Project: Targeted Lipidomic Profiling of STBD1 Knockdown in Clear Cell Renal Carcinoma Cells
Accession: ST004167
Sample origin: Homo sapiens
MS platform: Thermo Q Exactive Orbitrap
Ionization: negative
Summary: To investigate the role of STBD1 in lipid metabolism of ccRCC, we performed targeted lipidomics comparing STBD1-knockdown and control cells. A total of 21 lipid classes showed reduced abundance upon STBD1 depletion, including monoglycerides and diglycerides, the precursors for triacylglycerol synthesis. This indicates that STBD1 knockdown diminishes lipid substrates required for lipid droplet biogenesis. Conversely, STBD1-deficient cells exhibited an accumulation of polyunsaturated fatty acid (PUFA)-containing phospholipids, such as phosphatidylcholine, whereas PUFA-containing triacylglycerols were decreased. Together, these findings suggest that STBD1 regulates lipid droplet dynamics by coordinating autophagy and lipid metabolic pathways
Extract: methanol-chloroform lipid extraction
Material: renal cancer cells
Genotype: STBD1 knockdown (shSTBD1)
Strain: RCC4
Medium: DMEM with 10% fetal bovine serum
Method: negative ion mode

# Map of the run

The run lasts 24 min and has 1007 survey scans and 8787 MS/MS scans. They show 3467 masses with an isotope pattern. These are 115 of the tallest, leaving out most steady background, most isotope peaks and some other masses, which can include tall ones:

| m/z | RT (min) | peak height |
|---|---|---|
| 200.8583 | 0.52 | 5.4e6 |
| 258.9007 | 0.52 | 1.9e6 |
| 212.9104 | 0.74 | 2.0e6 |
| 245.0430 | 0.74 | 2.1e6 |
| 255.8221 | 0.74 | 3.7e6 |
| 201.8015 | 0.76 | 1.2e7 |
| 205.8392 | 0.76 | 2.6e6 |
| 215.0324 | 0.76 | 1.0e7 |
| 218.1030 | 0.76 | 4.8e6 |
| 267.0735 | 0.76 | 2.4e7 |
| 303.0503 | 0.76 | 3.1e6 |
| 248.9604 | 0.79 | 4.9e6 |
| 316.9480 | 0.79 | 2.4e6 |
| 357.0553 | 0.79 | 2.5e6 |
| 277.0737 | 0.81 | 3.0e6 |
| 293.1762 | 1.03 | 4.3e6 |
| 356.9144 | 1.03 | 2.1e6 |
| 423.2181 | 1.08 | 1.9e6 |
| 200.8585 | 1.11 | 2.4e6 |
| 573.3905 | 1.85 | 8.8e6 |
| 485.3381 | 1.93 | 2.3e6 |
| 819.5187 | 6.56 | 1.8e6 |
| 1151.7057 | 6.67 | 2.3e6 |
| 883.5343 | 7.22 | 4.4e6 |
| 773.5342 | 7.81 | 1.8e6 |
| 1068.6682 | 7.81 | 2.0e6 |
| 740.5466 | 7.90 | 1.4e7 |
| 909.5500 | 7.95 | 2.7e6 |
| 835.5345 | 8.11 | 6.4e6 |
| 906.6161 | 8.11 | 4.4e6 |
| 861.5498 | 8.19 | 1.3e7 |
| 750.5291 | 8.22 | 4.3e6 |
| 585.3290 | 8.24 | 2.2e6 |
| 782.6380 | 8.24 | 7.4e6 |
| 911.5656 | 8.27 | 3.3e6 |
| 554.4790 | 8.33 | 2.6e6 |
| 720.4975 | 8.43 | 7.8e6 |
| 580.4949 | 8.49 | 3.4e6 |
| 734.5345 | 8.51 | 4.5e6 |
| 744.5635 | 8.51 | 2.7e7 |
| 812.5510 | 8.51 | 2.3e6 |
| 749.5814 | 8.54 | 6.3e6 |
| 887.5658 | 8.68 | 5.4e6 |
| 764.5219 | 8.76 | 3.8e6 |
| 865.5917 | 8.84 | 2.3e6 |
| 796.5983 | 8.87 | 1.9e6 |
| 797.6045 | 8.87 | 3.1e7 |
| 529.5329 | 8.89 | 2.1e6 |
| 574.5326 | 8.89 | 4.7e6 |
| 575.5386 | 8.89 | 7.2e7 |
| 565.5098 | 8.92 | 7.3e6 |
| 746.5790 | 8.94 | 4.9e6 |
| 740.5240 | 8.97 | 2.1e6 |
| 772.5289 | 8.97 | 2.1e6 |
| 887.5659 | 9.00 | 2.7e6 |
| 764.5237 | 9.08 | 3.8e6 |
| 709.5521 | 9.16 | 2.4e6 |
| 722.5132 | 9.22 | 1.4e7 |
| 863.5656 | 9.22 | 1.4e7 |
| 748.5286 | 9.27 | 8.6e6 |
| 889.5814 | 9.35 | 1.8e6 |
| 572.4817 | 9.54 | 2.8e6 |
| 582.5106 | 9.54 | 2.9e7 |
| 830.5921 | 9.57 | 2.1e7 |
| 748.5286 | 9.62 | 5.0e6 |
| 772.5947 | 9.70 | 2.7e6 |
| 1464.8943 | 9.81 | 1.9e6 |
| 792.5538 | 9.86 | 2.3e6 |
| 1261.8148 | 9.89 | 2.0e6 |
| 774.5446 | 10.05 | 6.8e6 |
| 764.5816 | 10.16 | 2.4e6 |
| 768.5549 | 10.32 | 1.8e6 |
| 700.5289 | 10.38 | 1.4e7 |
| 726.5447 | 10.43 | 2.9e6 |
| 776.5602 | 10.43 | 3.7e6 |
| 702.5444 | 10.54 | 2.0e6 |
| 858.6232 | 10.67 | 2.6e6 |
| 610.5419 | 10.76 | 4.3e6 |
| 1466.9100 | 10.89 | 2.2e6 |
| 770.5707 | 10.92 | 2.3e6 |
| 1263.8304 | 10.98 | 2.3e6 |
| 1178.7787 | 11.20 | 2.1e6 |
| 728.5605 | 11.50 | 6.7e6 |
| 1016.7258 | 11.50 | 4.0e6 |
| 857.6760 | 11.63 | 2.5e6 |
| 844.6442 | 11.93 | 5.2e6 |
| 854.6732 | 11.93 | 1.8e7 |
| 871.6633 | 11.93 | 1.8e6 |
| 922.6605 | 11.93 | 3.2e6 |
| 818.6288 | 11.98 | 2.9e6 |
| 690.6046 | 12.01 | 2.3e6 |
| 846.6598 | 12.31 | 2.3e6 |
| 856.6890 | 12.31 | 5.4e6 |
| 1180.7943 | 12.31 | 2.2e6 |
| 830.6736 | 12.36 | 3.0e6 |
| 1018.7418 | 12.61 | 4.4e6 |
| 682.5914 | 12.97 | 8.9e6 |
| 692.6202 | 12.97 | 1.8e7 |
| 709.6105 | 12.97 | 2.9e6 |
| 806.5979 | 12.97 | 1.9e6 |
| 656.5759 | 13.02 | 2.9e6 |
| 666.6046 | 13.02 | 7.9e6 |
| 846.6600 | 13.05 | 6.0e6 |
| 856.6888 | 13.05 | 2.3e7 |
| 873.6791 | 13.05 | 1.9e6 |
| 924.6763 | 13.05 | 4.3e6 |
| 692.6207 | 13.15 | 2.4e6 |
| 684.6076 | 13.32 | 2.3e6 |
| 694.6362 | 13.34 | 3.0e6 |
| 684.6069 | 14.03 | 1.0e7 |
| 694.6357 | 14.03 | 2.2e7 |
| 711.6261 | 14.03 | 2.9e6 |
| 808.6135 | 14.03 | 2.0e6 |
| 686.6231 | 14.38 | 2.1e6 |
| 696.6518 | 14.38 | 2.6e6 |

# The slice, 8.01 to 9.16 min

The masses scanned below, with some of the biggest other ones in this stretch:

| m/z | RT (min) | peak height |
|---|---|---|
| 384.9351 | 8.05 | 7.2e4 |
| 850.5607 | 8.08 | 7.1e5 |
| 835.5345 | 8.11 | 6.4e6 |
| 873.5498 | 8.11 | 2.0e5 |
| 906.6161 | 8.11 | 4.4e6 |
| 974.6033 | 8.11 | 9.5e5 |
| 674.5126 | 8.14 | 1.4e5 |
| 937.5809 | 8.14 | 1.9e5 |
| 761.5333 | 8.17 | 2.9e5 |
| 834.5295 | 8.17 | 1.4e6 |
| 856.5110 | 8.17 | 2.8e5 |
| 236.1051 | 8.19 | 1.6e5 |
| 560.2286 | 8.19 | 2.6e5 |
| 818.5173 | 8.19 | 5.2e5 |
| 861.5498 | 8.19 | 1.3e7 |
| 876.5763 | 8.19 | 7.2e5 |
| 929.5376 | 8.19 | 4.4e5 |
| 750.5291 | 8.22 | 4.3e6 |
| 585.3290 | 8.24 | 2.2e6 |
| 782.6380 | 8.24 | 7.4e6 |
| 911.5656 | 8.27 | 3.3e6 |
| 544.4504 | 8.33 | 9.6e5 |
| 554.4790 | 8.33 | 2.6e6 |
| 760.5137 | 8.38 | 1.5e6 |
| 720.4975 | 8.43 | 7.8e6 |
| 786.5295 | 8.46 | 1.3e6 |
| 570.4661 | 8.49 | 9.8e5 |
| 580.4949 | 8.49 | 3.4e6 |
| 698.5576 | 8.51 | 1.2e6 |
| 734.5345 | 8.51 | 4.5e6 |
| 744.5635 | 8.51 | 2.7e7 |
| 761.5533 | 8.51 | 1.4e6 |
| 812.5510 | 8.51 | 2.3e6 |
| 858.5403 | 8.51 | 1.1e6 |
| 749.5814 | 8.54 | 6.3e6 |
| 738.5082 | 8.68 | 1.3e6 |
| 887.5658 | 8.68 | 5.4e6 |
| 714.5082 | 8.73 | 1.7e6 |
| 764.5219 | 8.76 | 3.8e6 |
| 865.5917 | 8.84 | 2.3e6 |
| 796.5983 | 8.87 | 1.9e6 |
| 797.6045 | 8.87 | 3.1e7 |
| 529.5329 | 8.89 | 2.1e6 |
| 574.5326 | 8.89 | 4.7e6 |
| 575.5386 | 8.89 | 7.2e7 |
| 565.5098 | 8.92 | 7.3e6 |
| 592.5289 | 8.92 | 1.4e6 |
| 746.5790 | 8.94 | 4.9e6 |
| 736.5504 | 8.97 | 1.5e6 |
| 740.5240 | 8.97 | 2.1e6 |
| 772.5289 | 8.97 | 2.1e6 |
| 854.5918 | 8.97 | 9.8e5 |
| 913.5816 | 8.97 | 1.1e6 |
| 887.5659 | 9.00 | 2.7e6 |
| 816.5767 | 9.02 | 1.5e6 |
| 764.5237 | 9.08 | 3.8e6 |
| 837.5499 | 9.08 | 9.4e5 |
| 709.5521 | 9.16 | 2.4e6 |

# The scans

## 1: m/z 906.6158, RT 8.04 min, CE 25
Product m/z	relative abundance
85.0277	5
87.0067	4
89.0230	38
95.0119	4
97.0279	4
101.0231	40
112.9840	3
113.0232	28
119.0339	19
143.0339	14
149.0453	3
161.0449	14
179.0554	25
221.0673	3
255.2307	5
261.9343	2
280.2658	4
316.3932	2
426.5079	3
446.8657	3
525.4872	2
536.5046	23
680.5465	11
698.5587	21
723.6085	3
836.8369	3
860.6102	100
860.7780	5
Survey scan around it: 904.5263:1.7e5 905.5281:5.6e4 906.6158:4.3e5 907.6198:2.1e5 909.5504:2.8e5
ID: Composition C47H88NO15-; not identified further. (p = 0.97). Likely class: Sphingolipids.
Assigned peaks: 860.6102 = C46H86NO13- loss of CH2O2 | 698.5587 = C40H76NO8- | 680.5465 = C40H74NO7- | 536.5046 = C34H66NO3- | 179.0554 = C6H11O6- | 161.0449 = C6H9O5-

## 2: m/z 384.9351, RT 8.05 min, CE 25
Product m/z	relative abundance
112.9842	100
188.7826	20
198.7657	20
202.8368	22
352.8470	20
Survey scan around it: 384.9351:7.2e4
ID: Reads as inorganic or metal-containing ion. (p = 0.65)

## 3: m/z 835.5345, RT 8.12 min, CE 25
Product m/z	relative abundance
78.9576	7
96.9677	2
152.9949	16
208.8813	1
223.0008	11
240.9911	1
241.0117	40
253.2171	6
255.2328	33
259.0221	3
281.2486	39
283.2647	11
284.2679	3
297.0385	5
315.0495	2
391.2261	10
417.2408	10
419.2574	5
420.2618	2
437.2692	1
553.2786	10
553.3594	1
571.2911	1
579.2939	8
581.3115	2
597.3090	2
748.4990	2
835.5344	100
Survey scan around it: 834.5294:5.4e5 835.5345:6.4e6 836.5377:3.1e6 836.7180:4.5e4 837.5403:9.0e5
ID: The fragments point to phosphatidylinositol: PI 16:0_18:1, C43H81O13P, [M-H]-.
Assigned peaks: 835.5344 = C43H80O13P- precursor | 579.2939 = C27H48O11P- | 553.2786 = C25H46O11P- | 419.2574 = C21H40O6P- | 417.2408 = C21H38O6P- | 391.2261 = C19H36O6P- | 297.0385 = C9H14O9P- | 283.2647 = C18H35O2- | 281.2486 = C18H33O2- | 259.0221 = C6H12O9P- | 255.2328 = C16H31O2- | 253.2171 = C16H29O2- | 241.0117 = C6H10O8P- | 223.0008 = C6H8O7P- | 152.9949 = C3H6O5P-

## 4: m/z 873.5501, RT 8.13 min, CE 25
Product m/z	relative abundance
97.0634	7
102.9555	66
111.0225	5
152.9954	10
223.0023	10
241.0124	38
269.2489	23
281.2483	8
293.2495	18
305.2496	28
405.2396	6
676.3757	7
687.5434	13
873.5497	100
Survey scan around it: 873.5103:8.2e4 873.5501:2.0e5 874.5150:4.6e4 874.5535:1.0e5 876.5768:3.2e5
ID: PI 37:3, C46H83O13P, [M-H]-; phosphatidylinositol by its class-specific fragments.
Assigned peaks: 873.5497 = C46H82O13P- precursor | 687.5434 = C39H75O9- loss of C7H7O4P | 293.2495 = C19H33O2- | 281.2483 = C18H33O2- | 269.2489 = C17H33O2- | 241.0124 = C6H10O8P- | 152.9954 = C3H6O5P- | 111.0225 = C2H8O3P-

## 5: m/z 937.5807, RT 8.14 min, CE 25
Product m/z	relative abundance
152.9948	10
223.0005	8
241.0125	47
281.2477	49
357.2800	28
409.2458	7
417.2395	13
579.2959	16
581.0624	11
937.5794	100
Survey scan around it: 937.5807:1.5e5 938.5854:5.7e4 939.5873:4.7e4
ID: [M-H]- of PI 18:1_24:5, C51H87O13P (rule-based lipid annotation).
Assigned peaks: 937.5794 = C51H86O13P- precursor | 357.2800 = C24H37O2- | 281.2477 = C18H33O2- | 241.0125 = C6H10O8P- | 223.0005 = C6H8O7P-

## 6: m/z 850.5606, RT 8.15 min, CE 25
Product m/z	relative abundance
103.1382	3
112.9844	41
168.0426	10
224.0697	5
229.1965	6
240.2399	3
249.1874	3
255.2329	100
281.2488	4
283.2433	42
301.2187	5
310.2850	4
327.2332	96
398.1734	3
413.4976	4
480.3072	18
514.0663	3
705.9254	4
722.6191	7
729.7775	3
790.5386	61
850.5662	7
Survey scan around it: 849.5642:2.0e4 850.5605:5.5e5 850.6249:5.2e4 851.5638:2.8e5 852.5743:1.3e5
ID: PC 16:0_22:6, C46H80NO8P, [M+HCOO]-; phosphatidylcholine by its class-specific fragments. Double-bond positions are not determined.
Assigned peaks: 850.5662 = C47H81NO10P- precursor | 790.5386 = C45H77NO8P- loss of C2H4O2 | 327.2332 = C22H31O2- | 283.2433 = C21H31- | 255.2329 = C16H31O2- | 229.1965 = C17H25- | 224.0697 = C7H15NO5P- | 168.0426 = C4H11NO4P-

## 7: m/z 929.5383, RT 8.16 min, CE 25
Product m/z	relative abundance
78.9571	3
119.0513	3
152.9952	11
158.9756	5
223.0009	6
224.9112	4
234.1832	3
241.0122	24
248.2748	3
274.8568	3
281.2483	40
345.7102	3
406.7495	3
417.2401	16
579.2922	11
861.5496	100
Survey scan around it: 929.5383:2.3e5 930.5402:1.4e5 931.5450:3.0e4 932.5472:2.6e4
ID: Composition C46H83NaO15P-; not identified further. This ion alone may not settle the call. (p = 0.97).
Assigned peaks: 281.2483 = C18H33O2-

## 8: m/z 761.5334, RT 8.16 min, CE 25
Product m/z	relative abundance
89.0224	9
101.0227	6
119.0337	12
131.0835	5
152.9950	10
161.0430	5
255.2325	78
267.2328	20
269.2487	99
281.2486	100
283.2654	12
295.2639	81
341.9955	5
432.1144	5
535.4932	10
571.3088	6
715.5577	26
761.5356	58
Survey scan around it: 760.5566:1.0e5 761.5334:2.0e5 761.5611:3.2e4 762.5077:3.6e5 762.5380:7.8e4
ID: Lipid: PG 35:1 (C41H79O10P, [M-H]-).
Assigned peaks: 761.5356 = C41H78O10P- precursor | 295.2639 = C19H35O2- | 281.2486 = C18H33O2- | 269.2487 = C17H33O2- | 267.2328 = C17H31O2- | 255.2325 = C16H31O2- | 152.9950 = C3H6O5P-

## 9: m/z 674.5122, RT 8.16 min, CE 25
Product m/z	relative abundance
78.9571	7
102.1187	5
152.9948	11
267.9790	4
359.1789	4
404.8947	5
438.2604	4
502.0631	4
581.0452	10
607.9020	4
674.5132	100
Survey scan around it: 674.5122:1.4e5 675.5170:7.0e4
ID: Best ion formula, uncertain: C37H73NO7P-. A better scan would help confirm this.

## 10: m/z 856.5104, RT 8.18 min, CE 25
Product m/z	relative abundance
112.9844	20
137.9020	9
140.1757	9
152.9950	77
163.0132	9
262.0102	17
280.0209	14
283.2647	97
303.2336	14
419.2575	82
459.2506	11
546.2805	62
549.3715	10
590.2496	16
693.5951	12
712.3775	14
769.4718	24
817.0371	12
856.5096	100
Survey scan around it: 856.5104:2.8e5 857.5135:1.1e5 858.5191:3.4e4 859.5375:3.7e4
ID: [M+Na-2H]- of PS 40:6, C46H78NO10P. This ion alone may not settle the call. (p = 0.93).
Assigned peaks: 856.5096 = C46H76NNaO10P- precursor | 590.2496 = C28H42NNaO9P- | 549.3715 = C32H54O5P- | 546.2805 = C24H46NNaO9P- | 303.2336 = C20H31O2- | 283.2647 = C18H35O2- | 280.0209 = C6H12NNaO8P- | 262.0102 = C6H10NNaO7P- | 163.0132 = C3H9NaO4P-

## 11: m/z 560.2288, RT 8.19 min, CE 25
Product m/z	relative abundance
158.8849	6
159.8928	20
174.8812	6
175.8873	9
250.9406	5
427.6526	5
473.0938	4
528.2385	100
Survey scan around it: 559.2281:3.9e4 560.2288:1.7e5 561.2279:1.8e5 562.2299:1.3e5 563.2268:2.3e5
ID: No confident formula. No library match.

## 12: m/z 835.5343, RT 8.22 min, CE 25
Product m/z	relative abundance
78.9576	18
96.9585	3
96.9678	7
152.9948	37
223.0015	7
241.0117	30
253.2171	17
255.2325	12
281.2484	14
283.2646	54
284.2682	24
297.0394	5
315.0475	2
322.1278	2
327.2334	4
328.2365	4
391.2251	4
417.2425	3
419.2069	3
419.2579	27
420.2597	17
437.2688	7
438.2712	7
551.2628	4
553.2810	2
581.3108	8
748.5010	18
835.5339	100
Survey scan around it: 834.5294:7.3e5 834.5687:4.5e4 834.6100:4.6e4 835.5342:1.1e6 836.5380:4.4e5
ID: Lipid: PI 34:1 (C43H81O13P, [M-H]-).
Assigned peaks: 835.5339 = C43H80O13P- precursor | 581.3108 = C27H50O11P- | 551.2628 = C25H44O11P- | 437.2688 = C28H37O4- | 419.2069 = C23H31O7- | 417.2425 = C28H33O3- | 391.2251 = C19H36O6P- | 327.2334 = C22H31O2- | 297.0394 = C16H9O6- | 283.2646 = C18H35O2- | 281.2484 = C18H33O2- | 255.2325 = C16H31O2- | 253.2171 = C16H29O2- | 241.0117 = C6H10O8P- | 223.0015 = C6H8O7P- | 152.9948 = C3H6O5P-

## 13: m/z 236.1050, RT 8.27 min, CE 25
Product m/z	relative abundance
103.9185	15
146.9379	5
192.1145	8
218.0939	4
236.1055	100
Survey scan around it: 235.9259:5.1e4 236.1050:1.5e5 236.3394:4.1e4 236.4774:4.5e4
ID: Reads as inorganic or metal-containing ion. A better scan would help confirm this. (p = 0.78)

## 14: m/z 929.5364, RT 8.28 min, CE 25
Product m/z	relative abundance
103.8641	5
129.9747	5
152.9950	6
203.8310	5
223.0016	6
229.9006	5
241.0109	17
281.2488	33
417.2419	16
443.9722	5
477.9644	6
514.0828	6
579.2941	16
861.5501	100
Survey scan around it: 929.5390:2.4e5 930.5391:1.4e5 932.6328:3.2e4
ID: Likely the lipid PI 36:2 (C45H83O13P, [M-H+HCOONa]-). This ion alone may not settle the call. (p = 0.90).
Assigned peaks: 861.5501 = C45H82O13P- loss of CHNaO2 | 579.2941 = C27H48O11P- | 281.2488 = C18H33O2-

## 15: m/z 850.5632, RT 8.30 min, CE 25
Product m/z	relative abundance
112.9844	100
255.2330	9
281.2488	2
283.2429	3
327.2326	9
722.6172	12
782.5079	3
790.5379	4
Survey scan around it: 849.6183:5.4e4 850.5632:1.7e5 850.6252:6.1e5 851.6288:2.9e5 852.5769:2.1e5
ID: Composition C47H81NO10P-; not identified further. A better scan would help confirm this. Some main peaks are unassigned, so the spectrum may be mixed. The spectrum may be mixed.

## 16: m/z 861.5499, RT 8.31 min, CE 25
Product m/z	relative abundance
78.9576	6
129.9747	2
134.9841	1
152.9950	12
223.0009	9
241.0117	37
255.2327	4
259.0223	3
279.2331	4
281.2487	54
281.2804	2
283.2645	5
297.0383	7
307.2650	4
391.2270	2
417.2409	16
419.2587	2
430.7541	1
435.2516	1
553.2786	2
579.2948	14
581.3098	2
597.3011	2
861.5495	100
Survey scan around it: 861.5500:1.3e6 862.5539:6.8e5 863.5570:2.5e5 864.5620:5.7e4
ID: Elutes with scan 14, and the two masses fit one molecule, C45H83O13P, as [M-H+HCOONa]- there and [M-H]- here. The fragments point to phosphatidylinositol: PI 18:1_18:1, C45H83O13P, [M-H]-. Double-bond positions are not determined.
Assigned peaks: 861.5495 = C45H82O13P- precursor | 579.2948 = C27H48O11P- | 419.2587 = C28H35O3- | 417.2409 = C21H38O6P- | 307.2650 = C20H35O2- | 297.0383 = C9H14O9P- | 283.2645 = C18H35O2- | 281.2487 = C18H33O2- | 279.2331 = C18H31O2- | 259.0223 = C6H12O9P- | 255.2327 = C16H31O2- | 241.0117 = C6H10O8P- | 223.0009 = C6H8O7P- | 152.9950 = C3H6O5P-

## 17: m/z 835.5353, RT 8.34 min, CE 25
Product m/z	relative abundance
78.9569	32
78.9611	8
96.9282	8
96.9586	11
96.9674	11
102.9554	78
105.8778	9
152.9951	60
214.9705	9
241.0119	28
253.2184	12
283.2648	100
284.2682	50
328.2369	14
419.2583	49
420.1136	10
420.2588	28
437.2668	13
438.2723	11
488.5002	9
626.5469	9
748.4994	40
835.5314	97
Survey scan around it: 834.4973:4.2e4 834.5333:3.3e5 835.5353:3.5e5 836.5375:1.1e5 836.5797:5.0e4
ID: phosphatidylinositol; PI 16:1_18:0; C43H81O13P; [M-H]-.
Assigned peaks: 835.5314 = C43H80O13P- precursor | 437.2668 = C21H42O7P- | 419.2583 = C28H35O3- | 283.2648 = C18H35O2- | 241.0119 = C6H10O8P- | 152.9951 = C3H6O5P-

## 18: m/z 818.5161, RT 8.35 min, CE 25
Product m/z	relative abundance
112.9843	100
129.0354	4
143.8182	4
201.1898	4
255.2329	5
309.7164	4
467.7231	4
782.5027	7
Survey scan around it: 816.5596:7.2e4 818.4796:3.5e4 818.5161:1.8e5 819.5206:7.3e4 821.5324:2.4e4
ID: Composition C40H78NNaO12P-; not identified further. This ion alone may not settle the call.

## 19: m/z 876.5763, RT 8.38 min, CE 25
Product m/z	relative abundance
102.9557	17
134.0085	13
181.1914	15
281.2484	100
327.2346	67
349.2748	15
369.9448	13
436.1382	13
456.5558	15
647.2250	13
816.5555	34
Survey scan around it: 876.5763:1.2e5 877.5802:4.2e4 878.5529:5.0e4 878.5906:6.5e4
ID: The fragments point to phosphatidylcholine: PC 18:1_22:6, C48H82NO8P, [M+HCOO]-.
Assigned peaks: 816.5555 = C47H79NO8P- loss of C2H4O2 | 436.1382 = C17H27NO10P- | 349.2748 = C22H37O3- | 281.2484 = C18H33O2- | 134.0085 = C3H4NO5-

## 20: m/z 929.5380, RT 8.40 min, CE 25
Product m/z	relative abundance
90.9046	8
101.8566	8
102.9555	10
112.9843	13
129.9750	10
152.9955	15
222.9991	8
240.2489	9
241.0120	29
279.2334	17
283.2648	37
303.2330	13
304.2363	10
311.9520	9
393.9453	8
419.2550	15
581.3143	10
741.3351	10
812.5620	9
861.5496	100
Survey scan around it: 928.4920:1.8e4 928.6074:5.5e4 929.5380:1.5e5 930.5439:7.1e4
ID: Best ion formula, uncertain: C48H82O15P-. A better scan would help confirm this. (p = 0.70).
Assigned peaks: 303.2330 = C20H31O2- | 283.2648 = C18H35O2- | 279.2334 = C18H31O2- | 241.0120 = C6H10O8P- | 152.9955 = C3H6O5P-

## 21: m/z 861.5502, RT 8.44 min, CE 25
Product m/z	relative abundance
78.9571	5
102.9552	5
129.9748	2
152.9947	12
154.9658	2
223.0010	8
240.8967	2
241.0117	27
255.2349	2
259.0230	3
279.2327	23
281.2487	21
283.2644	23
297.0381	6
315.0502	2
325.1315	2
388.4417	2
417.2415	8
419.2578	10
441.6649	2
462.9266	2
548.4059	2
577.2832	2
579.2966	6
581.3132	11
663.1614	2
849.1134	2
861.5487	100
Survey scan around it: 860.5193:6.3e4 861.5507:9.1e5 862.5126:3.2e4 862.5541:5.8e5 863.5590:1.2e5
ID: Elutes with scan 14, and the two masses fit one molecule, C45H83O13P, as [M-H+HCOONa]- there and [M-H]- here. Lipid: PI 36:2 (C45H83O13P, [M-H]-).
Assigned peaks: 861.5487 = C45H82O13P- precursor | 417.2415 = C21H38O6P- | 315.0502 = C16H11O7- | 297.0381 = C9H14O9P- | 283.2644 = C18H35O2- | 281.2487 = C18H33O2- | 279.2327 = C18H31O2- | 259.0230 = C6H12O9P- | 241.0117 = C6H10O8P- | 223.0010 = C6H8O7P-

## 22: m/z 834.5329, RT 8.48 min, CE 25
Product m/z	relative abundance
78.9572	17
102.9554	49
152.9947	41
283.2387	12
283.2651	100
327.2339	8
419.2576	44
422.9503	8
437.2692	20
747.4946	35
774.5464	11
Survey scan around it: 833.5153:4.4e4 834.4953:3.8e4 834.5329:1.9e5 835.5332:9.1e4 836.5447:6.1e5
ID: This mass peaks at the same time as that of scan 10, and the two masses fit one molecule, C46H78NO10P, as [M+Na-2H]- there and [M-H]- here. That would make the ion C46H77NO10P-.

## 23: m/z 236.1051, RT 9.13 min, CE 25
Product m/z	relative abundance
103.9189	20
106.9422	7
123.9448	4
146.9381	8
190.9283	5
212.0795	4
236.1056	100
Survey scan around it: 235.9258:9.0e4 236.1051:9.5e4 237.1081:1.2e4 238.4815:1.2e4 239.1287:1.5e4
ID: Reads as inorganic or metal-containing ion. (p = 0.80)

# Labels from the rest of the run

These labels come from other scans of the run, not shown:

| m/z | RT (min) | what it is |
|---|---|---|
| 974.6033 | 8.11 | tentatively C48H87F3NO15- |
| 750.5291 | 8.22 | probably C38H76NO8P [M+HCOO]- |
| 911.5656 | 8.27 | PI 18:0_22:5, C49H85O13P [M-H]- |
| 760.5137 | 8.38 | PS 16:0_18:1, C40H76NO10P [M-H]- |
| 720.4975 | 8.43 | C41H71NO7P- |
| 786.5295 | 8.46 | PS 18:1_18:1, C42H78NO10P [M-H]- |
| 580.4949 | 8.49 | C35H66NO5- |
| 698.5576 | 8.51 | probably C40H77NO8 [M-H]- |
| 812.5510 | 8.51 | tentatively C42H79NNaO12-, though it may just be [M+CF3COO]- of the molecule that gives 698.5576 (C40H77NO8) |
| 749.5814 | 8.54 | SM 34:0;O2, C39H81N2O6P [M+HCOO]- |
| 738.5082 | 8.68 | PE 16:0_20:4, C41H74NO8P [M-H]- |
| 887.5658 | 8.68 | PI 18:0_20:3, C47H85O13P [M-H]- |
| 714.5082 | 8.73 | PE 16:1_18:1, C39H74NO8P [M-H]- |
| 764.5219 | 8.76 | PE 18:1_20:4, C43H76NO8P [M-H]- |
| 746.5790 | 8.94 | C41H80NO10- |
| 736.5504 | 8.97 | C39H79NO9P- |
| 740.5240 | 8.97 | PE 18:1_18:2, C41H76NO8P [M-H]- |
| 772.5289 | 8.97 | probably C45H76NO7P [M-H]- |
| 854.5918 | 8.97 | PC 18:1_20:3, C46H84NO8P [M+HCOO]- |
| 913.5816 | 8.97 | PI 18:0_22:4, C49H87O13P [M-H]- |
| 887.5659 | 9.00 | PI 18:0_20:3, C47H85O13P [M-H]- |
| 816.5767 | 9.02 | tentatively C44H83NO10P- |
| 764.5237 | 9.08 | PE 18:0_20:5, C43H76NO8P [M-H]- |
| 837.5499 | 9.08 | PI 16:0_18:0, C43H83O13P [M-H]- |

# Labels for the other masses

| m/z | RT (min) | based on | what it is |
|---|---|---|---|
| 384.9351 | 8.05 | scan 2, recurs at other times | probably an inorganic or metal-containing ion (perhaps background, or a peak's tail) |
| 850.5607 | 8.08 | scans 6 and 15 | PC 16:0_22:6, C46H80NO8P [M+HCOO]- |
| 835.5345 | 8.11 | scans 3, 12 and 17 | PI 16:0_18:1, C43H81O13P [M-H]- |
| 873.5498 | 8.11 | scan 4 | PI 37:3, C46H83O13P [M-H]- |
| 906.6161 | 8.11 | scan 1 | C47H88NO15- |
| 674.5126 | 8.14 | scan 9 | tentatively C37H73NO7P- |
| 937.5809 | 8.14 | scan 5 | PI 18:1_24:5, C51H87O13P [M-H]- |
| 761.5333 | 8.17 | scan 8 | PG 35:1 or its isomer BMP, C41H79O10P [M-H]- |
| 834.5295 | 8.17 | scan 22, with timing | probably [M-H]- of the molecule that gives 856.5110 (likely PS 40:6) |
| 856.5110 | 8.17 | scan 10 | likely PS 40:6, C46H78NO10P [M+Na-2H]- |
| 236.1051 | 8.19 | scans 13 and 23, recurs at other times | probably an inorganic or metal-containing ion (perhaps background, or a peak's tail) |
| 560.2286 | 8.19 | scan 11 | no label |
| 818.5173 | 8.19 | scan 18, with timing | probably [M+HCOO+HCOONa]- of the molecule that gives 750.5291 (C38H76NO8P) |
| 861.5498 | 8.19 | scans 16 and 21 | PI 18:1_18:1, C45H83O13P [M-H]- |
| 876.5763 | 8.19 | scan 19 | PC 18:1_22:6, C48H82NO8P [M+HCOO]- |
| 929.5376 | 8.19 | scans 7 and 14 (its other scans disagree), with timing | probably [M-H+HCOONa]- of the molecule that gives 861.5498 (PI 18:1_18:1) |
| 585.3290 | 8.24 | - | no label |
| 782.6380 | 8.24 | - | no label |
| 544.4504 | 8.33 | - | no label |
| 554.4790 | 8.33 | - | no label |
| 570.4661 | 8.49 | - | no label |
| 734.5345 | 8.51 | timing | probably [M+Cl]- of the molecule that gives 698.5576 (C40H77NO8) |
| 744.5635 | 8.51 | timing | probably [M+HCOO]- of the molecule that gives 698.5576 (C40H77NO8) |
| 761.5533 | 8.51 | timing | probably [M+NO3]- of the molecule that gives 698.5576 (C40H77NO8) |
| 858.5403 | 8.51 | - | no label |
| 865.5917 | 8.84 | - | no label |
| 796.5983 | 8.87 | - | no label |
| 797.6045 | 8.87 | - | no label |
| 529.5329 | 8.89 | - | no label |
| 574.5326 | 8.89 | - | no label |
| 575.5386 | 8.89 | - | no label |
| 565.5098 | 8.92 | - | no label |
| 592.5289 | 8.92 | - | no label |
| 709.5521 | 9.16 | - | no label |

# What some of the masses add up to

- At 8.17 min, 2 masses probably come from one molecule, likely PS 40:6 (C46H78NO10P): 856.5110 [M+Na-2H]- and 834.5295 [M-H]-.
- At 8.19 min, 2 masses probably come from one molecule, PI 18:1_18:1 (C45H83O13P): 861.5498 [M-H]- and 929.5376 [M-H+HCOONa]-.
- At 8.22 min, 2 masses probably come from one molecule, C38H76NO8P: 750.5291 [M+HCOO]- and 818.5173 [M+HCOO+HCOONa]-.
- At 8.51 min, 4 masses probably come from one molecule, C40H77NO8: 698.5576 [M-H]-, 744.5635 [M+HCOO]-, 734.5345 [M+Cl]- and 761.5533 [M+NO3]-.